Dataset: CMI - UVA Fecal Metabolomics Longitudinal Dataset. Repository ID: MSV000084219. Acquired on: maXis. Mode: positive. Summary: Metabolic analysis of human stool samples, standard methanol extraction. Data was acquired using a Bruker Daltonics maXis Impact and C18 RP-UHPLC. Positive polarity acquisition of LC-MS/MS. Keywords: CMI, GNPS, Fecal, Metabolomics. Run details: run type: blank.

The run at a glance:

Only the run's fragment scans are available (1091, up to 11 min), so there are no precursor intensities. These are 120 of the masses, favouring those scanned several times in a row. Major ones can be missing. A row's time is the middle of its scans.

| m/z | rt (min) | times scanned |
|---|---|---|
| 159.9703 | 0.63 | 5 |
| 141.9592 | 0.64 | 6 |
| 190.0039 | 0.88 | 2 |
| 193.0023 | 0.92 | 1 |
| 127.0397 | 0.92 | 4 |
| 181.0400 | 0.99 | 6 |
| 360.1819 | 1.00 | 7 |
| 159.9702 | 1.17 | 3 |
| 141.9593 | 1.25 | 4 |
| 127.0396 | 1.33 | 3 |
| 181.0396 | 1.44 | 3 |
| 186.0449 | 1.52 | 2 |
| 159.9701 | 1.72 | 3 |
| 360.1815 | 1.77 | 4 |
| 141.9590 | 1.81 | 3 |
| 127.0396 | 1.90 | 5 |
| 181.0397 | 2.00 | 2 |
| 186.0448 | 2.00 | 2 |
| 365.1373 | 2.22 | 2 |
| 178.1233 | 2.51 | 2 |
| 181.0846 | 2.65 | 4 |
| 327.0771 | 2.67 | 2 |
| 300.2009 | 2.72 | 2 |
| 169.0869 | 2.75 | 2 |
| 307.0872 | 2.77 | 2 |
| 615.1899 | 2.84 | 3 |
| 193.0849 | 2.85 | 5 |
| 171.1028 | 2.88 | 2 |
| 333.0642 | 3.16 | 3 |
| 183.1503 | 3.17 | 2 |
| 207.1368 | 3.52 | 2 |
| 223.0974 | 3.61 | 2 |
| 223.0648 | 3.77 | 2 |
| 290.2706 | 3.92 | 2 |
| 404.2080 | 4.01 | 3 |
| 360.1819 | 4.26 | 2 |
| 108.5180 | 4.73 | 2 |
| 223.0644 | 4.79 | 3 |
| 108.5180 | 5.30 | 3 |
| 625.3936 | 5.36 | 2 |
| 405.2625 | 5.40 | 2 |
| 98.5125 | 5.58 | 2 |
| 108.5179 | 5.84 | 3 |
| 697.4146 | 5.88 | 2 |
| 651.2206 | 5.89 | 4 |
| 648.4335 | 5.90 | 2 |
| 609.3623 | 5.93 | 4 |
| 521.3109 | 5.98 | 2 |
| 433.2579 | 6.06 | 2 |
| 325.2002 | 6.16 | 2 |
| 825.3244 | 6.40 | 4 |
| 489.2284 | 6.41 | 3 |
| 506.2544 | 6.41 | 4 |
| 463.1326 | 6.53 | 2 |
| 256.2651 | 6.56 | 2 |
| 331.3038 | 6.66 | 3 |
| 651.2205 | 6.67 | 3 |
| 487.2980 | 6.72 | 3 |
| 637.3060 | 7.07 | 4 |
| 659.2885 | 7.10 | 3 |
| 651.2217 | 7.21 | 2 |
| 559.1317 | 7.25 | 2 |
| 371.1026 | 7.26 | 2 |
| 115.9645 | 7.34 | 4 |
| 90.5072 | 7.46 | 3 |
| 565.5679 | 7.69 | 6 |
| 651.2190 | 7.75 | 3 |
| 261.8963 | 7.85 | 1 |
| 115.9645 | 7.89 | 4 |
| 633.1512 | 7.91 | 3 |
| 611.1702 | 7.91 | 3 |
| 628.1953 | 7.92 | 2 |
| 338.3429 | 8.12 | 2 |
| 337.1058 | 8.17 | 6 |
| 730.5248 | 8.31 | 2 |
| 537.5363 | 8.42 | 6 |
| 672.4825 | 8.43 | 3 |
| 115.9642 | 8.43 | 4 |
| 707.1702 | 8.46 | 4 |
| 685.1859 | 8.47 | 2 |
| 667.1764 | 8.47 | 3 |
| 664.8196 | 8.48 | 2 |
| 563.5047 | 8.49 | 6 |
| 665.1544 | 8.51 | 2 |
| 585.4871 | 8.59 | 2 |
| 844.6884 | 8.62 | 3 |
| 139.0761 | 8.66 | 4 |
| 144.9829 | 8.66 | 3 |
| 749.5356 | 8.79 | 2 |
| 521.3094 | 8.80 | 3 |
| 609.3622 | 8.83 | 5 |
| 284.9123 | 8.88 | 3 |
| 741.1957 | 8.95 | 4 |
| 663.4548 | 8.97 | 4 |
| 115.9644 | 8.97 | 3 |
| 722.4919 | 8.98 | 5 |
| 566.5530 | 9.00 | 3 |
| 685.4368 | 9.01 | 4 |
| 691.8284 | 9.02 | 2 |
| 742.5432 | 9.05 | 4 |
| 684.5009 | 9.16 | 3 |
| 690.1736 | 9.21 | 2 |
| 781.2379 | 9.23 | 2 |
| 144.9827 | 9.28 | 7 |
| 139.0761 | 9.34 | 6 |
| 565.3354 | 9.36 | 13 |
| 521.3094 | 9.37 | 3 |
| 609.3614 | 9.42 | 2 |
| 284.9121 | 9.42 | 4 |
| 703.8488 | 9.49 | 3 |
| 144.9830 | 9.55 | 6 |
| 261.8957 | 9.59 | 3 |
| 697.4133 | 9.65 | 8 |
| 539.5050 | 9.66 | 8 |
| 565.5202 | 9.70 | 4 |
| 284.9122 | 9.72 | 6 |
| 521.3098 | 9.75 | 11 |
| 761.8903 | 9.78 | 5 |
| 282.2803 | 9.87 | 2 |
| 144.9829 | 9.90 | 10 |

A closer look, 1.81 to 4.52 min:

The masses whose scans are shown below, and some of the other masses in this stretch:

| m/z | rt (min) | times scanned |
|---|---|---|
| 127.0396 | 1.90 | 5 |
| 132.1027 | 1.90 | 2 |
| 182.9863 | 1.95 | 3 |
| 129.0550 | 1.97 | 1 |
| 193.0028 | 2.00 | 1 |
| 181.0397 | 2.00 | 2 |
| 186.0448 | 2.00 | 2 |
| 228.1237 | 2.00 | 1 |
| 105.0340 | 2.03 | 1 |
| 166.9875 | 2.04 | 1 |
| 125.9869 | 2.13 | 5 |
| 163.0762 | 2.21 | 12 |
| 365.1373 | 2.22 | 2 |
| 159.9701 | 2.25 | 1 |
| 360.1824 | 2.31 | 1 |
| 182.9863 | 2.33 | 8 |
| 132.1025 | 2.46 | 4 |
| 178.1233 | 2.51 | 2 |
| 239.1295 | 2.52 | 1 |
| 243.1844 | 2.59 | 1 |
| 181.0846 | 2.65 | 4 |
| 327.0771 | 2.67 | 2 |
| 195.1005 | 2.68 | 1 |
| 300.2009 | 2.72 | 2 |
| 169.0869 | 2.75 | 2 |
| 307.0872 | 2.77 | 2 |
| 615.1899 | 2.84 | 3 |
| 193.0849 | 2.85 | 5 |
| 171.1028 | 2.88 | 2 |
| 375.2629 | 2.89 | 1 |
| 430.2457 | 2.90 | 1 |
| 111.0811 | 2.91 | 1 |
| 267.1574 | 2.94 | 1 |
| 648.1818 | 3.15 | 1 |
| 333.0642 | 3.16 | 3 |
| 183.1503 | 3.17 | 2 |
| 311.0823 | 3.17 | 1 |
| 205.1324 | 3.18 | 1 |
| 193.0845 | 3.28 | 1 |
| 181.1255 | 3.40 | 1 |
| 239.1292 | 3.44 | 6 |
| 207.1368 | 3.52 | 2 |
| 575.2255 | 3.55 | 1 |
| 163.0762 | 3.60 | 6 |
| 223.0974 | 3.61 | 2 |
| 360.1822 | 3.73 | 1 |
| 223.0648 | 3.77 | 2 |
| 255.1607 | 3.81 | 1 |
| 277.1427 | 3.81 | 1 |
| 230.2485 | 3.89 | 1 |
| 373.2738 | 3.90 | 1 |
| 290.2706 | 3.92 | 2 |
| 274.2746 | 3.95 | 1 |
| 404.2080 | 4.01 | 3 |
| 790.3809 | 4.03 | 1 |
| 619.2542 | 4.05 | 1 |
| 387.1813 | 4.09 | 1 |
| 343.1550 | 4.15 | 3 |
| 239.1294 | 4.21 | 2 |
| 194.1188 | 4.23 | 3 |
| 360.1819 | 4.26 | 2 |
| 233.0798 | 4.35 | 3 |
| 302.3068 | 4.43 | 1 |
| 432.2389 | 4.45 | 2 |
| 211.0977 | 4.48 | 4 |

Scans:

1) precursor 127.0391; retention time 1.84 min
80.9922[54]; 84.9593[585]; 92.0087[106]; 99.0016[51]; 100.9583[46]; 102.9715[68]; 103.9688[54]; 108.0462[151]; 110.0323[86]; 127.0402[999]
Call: Ion formula probably C6H7O3+. A better scan would help confirm this.

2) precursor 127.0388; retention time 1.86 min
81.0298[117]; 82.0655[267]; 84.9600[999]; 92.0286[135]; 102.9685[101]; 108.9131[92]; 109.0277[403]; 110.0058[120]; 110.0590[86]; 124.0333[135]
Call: Ion formula probably C6H7O3+. A better scan would help confirm this. Some main peaks are unassigned, so the spectrum may be mixed.

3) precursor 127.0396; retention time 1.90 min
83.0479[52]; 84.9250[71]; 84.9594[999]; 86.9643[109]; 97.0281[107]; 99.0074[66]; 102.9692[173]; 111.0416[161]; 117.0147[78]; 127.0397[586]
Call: Ion formula probably C6H7O3+. Some main peaks are unassigned, so the spectrum may be mixed.

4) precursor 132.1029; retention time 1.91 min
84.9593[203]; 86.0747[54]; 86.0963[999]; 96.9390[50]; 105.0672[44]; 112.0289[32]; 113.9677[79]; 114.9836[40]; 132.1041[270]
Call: Likely formula C6H13NO2 ([M+H]+, ion C6H14NO2+). Likely class: Carboxylic acids and derivatives.
Structure candidates for C6H13NO2 [M+H]+, most likely first: 0.49 Leucine, CC(C)CC(N)C(=O)O; 0.07 Isoleucine, CCC(C)C(N)C(=O)O; 0.44 something else

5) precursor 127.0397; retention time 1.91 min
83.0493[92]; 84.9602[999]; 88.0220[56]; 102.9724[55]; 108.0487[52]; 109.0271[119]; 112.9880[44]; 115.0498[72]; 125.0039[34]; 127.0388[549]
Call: Ion formula probably C6H7O3+. Some main peaks are unassigned, so the spectrum may be mixed.

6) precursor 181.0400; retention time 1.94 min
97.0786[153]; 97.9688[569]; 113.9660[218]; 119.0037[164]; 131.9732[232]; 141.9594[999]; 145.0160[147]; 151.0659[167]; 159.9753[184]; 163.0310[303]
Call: Likely inorganic or metal-containing ion. A better scan would help confirm this.

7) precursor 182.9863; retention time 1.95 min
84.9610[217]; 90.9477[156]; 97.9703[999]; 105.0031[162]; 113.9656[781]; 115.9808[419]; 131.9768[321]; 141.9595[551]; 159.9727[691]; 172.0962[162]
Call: Likely inorganic or metal-containing ion.

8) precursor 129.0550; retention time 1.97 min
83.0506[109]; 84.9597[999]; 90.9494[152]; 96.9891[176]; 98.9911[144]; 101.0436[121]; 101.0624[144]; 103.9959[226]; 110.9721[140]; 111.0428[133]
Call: Likely formula C6H8O3 ([M+H]+, ion C6H9O3+). Some main peaks are unassigned, so the spectrum may be mixed.

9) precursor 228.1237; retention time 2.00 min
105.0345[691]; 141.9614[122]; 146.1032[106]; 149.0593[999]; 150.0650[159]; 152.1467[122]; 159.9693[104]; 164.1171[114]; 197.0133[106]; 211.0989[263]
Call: Assigned product ions: 149.0593 C9H9O2+, 105.0345 C7H5O+. Composition C11H18NO4+; not identified further.

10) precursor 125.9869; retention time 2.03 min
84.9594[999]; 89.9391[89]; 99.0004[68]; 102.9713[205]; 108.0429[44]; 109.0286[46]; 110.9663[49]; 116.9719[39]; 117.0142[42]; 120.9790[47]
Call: Likely calcium adduct ion: CaC3H4NO2+.

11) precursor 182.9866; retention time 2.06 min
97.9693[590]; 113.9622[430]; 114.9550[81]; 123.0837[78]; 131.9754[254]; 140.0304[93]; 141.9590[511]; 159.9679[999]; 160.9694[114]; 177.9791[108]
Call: Likely inorganic or metal-containing ion.

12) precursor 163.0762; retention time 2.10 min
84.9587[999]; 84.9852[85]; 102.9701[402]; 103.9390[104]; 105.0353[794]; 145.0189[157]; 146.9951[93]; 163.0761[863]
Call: Ion formula probably C10H11O2+. A better scan would help confirm this. Some main peaks are unassigned, so the spectrum may be mixed.

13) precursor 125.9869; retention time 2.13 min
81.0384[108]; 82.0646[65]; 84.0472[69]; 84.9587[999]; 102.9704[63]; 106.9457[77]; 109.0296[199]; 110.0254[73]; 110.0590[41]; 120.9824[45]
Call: Likely inorganic or metal-containing ion.

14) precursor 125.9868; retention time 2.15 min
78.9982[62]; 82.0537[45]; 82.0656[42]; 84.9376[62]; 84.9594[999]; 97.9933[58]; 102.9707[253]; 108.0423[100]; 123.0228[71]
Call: Likely calcium adduct ion: CaC3H4NO2+.

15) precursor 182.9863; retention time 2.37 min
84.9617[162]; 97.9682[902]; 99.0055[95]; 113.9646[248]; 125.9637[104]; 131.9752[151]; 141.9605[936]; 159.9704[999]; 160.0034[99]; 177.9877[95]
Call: Likely inorganic or metal-containing ion.

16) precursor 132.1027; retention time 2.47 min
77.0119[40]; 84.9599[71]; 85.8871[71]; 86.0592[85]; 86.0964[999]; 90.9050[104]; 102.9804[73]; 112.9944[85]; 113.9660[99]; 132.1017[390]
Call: Assigned ions: 86.0964 C5H12N+, 86.0592 C4H8NO+. Likely formula C6H13NO2 ([M+H]+, ion C6H14NO2+). Likely class: Carboxylic acids and derivatives.
Structure candidates for C6H13NO2 [M+H]+, most likely first: 0.29 Leucine, CC(C)CC(N)C(=O)O; 0.06 Isoleucine, CCC(C)C(N)C(=O)O; 0.65 something else

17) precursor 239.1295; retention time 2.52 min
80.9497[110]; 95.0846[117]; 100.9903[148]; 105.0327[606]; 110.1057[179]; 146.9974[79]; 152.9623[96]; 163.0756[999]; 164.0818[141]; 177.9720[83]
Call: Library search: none. Tentative formulas, best first: C13H19O4+, score 0.30.

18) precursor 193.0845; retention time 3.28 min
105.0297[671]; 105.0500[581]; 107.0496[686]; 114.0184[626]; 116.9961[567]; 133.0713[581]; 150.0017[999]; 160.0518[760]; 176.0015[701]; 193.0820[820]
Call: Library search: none. No formula scored well. Fragments with one fitting formula: 107.0496 C7H7O+.

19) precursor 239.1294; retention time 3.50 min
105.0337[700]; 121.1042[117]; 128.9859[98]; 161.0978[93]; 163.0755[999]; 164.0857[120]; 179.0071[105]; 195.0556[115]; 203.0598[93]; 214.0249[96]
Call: Likely formula C13H18O4 ([M+H]+, ion C13H19O4+). Likely class: Benzene and substituted derivatives. A better scan would help confirm this.

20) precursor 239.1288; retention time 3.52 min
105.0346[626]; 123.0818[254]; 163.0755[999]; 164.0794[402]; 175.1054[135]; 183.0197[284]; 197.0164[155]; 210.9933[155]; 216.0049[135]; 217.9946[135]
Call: Composition C13H19O4+; not identified further. A better scan would help confirm this. Some main peaks are unassigned, so the spectrum may be mixed.

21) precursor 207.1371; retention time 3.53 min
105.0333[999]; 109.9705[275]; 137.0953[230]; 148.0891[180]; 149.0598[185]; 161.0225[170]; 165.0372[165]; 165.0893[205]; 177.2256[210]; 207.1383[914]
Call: Ion formula probably C13H19O2+. The call may need more than this one scan.

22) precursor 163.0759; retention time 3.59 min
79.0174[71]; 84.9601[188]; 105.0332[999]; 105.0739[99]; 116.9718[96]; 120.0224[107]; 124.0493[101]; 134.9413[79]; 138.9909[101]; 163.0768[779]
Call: Composition C10H11O2+; not identified further. May be an in-source fragment.

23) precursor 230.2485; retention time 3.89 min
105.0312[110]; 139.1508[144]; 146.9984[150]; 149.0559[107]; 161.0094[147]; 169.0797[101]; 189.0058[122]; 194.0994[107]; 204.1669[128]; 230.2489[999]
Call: Ion formula probably C14H32NO+.

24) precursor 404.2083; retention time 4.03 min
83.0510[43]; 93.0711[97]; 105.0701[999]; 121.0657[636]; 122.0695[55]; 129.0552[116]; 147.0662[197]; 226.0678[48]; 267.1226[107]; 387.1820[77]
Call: Likely formula C22H26O6 ([M+NH4]+, ion C22H30NO6+).
Structure candidates for C22H26O6 [M+NH4]+, most likely first: 0.47 Cc1ccc(C2OC3COC(c4ccc(C)cc4)OC3C(C(O)CO)O2)cc1; 0.09 Cc1ccc(C2OCC(C(O)C(O)C3COC(c4ccc(C)cc4)O3)O2)cc1; 0.04 Cc1ccccc1C1OC2COC(c3ccccc3C)OC2C(C(O)CO)O1; 0.03 Cc1ccc(C2OCC(C3OC(c4ccc(C)cc4)OC3C(O)CO)O2)cc1; 0.37 something else

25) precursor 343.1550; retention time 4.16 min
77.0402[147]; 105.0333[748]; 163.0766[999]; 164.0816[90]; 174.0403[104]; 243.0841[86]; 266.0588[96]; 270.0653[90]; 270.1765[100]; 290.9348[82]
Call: Composition C20H23O5+; not identified further.

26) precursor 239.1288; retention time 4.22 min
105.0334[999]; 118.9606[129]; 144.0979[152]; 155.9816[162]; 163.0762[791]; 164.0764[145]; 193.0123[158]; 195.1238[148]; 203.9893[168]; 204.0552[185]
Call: Ion formula probably C13H19O4+. Some main peaks are unassigned, so the spectrum may be mixed.

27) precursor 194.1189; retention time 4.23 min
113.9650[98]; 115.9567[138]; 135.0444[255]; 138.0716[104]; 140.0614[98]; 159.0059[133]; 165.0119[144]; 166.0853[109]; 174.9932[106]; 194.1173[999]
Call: Ion formula probably C11H16NO2+. A better scan would help confirm this.

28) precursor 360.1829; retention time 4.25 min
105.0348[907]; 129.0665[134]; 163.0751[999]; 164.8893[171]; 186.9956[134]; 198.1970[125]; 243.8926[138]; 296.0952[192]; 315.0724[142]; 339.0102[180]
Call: Ion formula probably C20H26NO5+. A better scan would help confirm this.

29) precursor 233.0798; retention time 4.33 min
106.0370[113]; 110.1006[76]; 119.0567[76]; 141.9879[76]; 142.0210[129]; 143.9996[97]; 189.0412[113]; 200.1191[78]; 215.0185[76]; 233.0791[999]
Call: Ion formula probably C11H14NaO4+. A better scan would help confirm this.

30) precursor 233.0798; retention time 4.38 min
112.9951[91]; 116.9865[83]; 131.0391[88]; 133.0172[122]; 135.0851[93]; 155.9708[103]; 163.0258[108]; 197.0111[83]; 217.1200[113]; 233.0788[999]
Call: Ion formula probably C11H14NaO4+. A better scan would help confirm this.

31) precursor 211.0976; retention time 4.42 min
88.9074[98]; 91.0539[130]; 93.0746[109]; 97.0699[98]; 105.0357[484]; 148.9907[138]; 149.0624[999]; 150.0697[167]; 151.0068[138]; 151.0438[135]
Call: Composition C11H15O4+; not identified further. A better scan would help confirm this. Some main peaks are unassigned, so the spectrum may be mixed.

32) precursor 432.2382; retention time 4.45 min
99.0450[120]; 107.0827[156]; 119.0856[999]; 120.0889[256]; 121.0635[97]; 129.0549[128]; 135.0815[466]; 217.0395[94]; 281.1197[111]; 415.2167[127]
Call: Ion formula probably C24H34NO6+.

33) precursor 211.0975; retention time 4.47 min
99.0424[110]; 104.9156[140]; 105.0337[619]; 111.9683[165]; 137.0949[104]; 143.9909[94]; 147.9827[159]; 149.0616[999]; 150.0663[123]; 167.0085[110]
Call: Composition C11H15O4+; not identified further. A better scan would help confirm this. Some main peaks are unassigned, so the spectrum may be mixed.

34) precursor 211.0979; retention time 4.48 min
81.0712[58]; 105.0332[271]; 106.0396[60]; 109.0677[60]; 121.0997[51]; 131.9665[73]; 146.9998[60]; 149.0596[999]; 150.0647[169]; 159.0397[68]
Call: Tentatively 2-(2-Hydroxyethoxy)ethyl benzoate, O=C(OCCOCCO)c1ccccc1 (C11H14O4, [M+H]+). A better scan would help confirm this.
Structure candidates for C11H14O4 [M+H]+, most likely first: 0.69 2-(2-Hydroxyethoxy)ethyl benzoate, O=C(OCCOCCO)c1ccccc1; 0.31 something else

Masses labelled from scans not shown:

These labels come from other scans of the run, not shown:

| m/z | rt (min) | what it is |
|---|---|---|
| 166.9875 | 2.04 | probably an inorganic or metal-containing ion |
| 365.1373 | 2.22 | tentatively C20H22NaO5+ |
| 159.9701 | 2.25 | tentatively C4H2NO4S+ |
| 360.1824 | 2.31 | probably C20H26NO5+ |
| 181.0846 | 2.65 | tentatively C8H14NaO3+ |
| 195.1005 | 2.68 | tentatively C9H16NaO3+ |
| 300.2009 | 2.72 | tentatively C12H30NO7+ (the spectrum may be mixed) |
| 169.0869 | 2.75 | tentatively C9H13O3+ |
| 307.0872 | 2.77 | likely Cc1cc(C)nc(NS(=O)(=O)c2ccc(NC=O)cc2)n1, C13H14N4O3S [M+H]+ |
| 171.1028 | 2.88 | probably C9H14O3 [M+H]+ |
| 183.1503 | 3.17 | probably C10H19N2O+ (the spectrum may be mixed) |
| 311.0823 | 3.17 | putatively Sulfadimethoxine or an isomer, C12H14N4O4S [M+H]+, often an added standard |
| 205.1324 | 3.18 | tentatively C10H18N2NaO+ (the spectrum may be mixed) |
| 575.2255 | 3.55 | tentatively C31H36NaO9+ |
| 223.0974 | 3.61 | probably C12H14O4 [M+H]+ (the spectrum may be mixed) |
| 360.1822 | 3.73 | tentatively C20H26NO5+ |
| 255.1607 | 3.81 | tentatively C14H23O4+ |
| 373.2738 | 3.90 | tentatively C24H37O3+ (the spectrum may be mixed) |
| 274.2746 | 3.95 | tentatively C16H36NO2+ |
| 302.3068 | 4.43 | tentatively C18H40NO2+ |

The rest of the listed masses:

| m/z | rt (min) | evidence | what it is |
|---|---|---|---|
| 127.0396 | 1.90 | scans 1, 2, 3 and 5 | tentatively C6H7O3+ |
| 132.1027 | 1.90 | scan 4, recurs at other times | probably C6H13NO2 [M+H]+ (perhaps background, or a peak's tail) |
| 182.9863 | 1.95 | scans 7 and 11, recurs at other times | probably an inorganic or metal-containing ion (perhaps background, or a peak's tail) |
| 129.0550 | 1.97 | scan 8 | probably C6H8O3 [M+H]+ (the spectrum may be mixed) |
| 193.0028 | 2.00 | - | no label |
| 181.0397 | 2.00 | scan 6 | probably an inorganic or metal-containing ion |
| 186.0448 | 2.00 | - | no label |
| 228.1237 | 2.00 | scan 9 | C11H18NO4+ |
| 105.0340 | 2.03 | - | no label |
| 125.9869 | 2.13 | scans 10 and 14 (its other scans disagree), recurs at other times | probably a calcium adduct ion (perhaps background, or a peak's tail) |
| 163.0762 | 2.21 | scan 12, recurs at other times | tentatively C10H11O2+ (the spectrum may be mixed) (perhaps background, or a peak's tail) |
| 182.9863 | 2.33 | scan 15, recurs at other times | probably an inorganic or metal-containing ion (perhaps background, or a peak's tail) |
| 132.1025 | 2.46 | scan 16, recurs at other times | probably C6H13NO2 [M+H]+ (perhaps background, or a peak's tail) |
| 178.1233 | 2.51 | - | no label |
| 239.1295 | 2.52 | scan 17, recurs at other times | no label (perhaps background, or a peak's tail) |
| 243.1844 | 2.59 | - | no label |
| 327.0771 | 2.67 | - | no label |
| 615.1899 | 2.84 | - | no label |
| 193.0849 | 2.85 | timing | probably [M+Na]+ of the molecule that gives 171.1028 (C9H14O3) |
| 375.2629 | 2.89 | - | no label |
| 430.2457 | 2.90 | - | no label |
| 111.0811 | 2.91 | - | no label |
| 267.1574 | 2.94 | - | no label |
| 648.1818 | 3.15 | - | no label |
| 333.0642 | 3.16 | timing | probably [M+Na]+ of the molecule that gives 311.0823 (putatively Sulfadimethoxine or an isomer), often an added standard |
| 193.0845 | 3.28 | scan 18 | no label |
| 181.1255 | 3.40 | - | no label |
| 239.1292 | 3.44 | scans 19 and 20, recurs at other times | probably C13H18O4 [M+H]+ (perhaps background, or a peak's tail) |
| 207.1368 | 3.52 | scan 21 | tentatively C13H19O2+ |
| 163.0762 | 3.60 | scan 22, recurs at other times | C10H11O2+ (perhaps background, or a peak's tail) |
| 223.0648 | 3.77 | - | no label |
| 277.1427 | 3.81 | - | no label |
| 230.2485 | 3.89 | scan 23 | tentatively C14H32NO+ |
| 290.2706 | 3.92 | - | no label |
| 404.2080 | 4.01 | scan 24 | probably C22H26O6 [M+NH4]+ |
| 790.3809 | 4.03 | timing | probably [2M+NH4]+ of the molecule that gives 404.2080 (C22H26O6) |
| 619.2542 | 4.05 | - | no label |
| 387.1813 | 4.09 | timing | probably [M+H]+ of the molecule that gives 404.2080 (C22H26O6) |
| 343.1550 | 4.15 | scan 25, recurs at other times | probably C20H23O5+ (perhaps background, or a peak's tail) |
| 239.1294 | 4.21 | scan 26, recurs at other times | tentatively C13H19O4+ (the spectrum may be mixed) (perhaps background, or a peak's tail) |
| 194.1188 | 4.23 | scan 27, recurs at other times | tentatively C11H16NO2+ (perhaps background, or a peak's tail) |
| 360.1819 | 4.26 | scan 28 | tentatively C20H26NO5+ |
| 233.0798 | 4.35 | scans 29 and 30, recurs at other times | tentatively C11H14NaO4+ (perhaps background, or a peak's tail) |
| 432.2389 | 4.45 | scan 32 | tentatively C24H34NO6+ |
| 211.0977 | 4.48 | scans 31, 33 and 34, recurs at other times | tentatively 2-(2-Hydroxyethoxy)ethyl benzoate, C11H14O4 [M+H]+, usually a lab contaminant (perhaps background, or a peak's tail) |

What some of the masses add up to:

- At 2.88 min, 2 masses probably come from one molecule, C9H14O3: 171.1028 [M+H]+ and 193.0849 [M+Na]+.
- At 3.17 min, 2 masses probably come from one molecule, putatively Sulfadimethoxine or an isomer (C12H14N4O4S), often an added standard: 311.0823 [M+H]+ and 333.0642 [M+Na]+.
- At 4.01 min, 3 masses probably come from one molecule, C22H26O6: 404.2080 [M+NH4]+, 387.1813 [M+H]+ and 790.3809 [2M+NH4]+.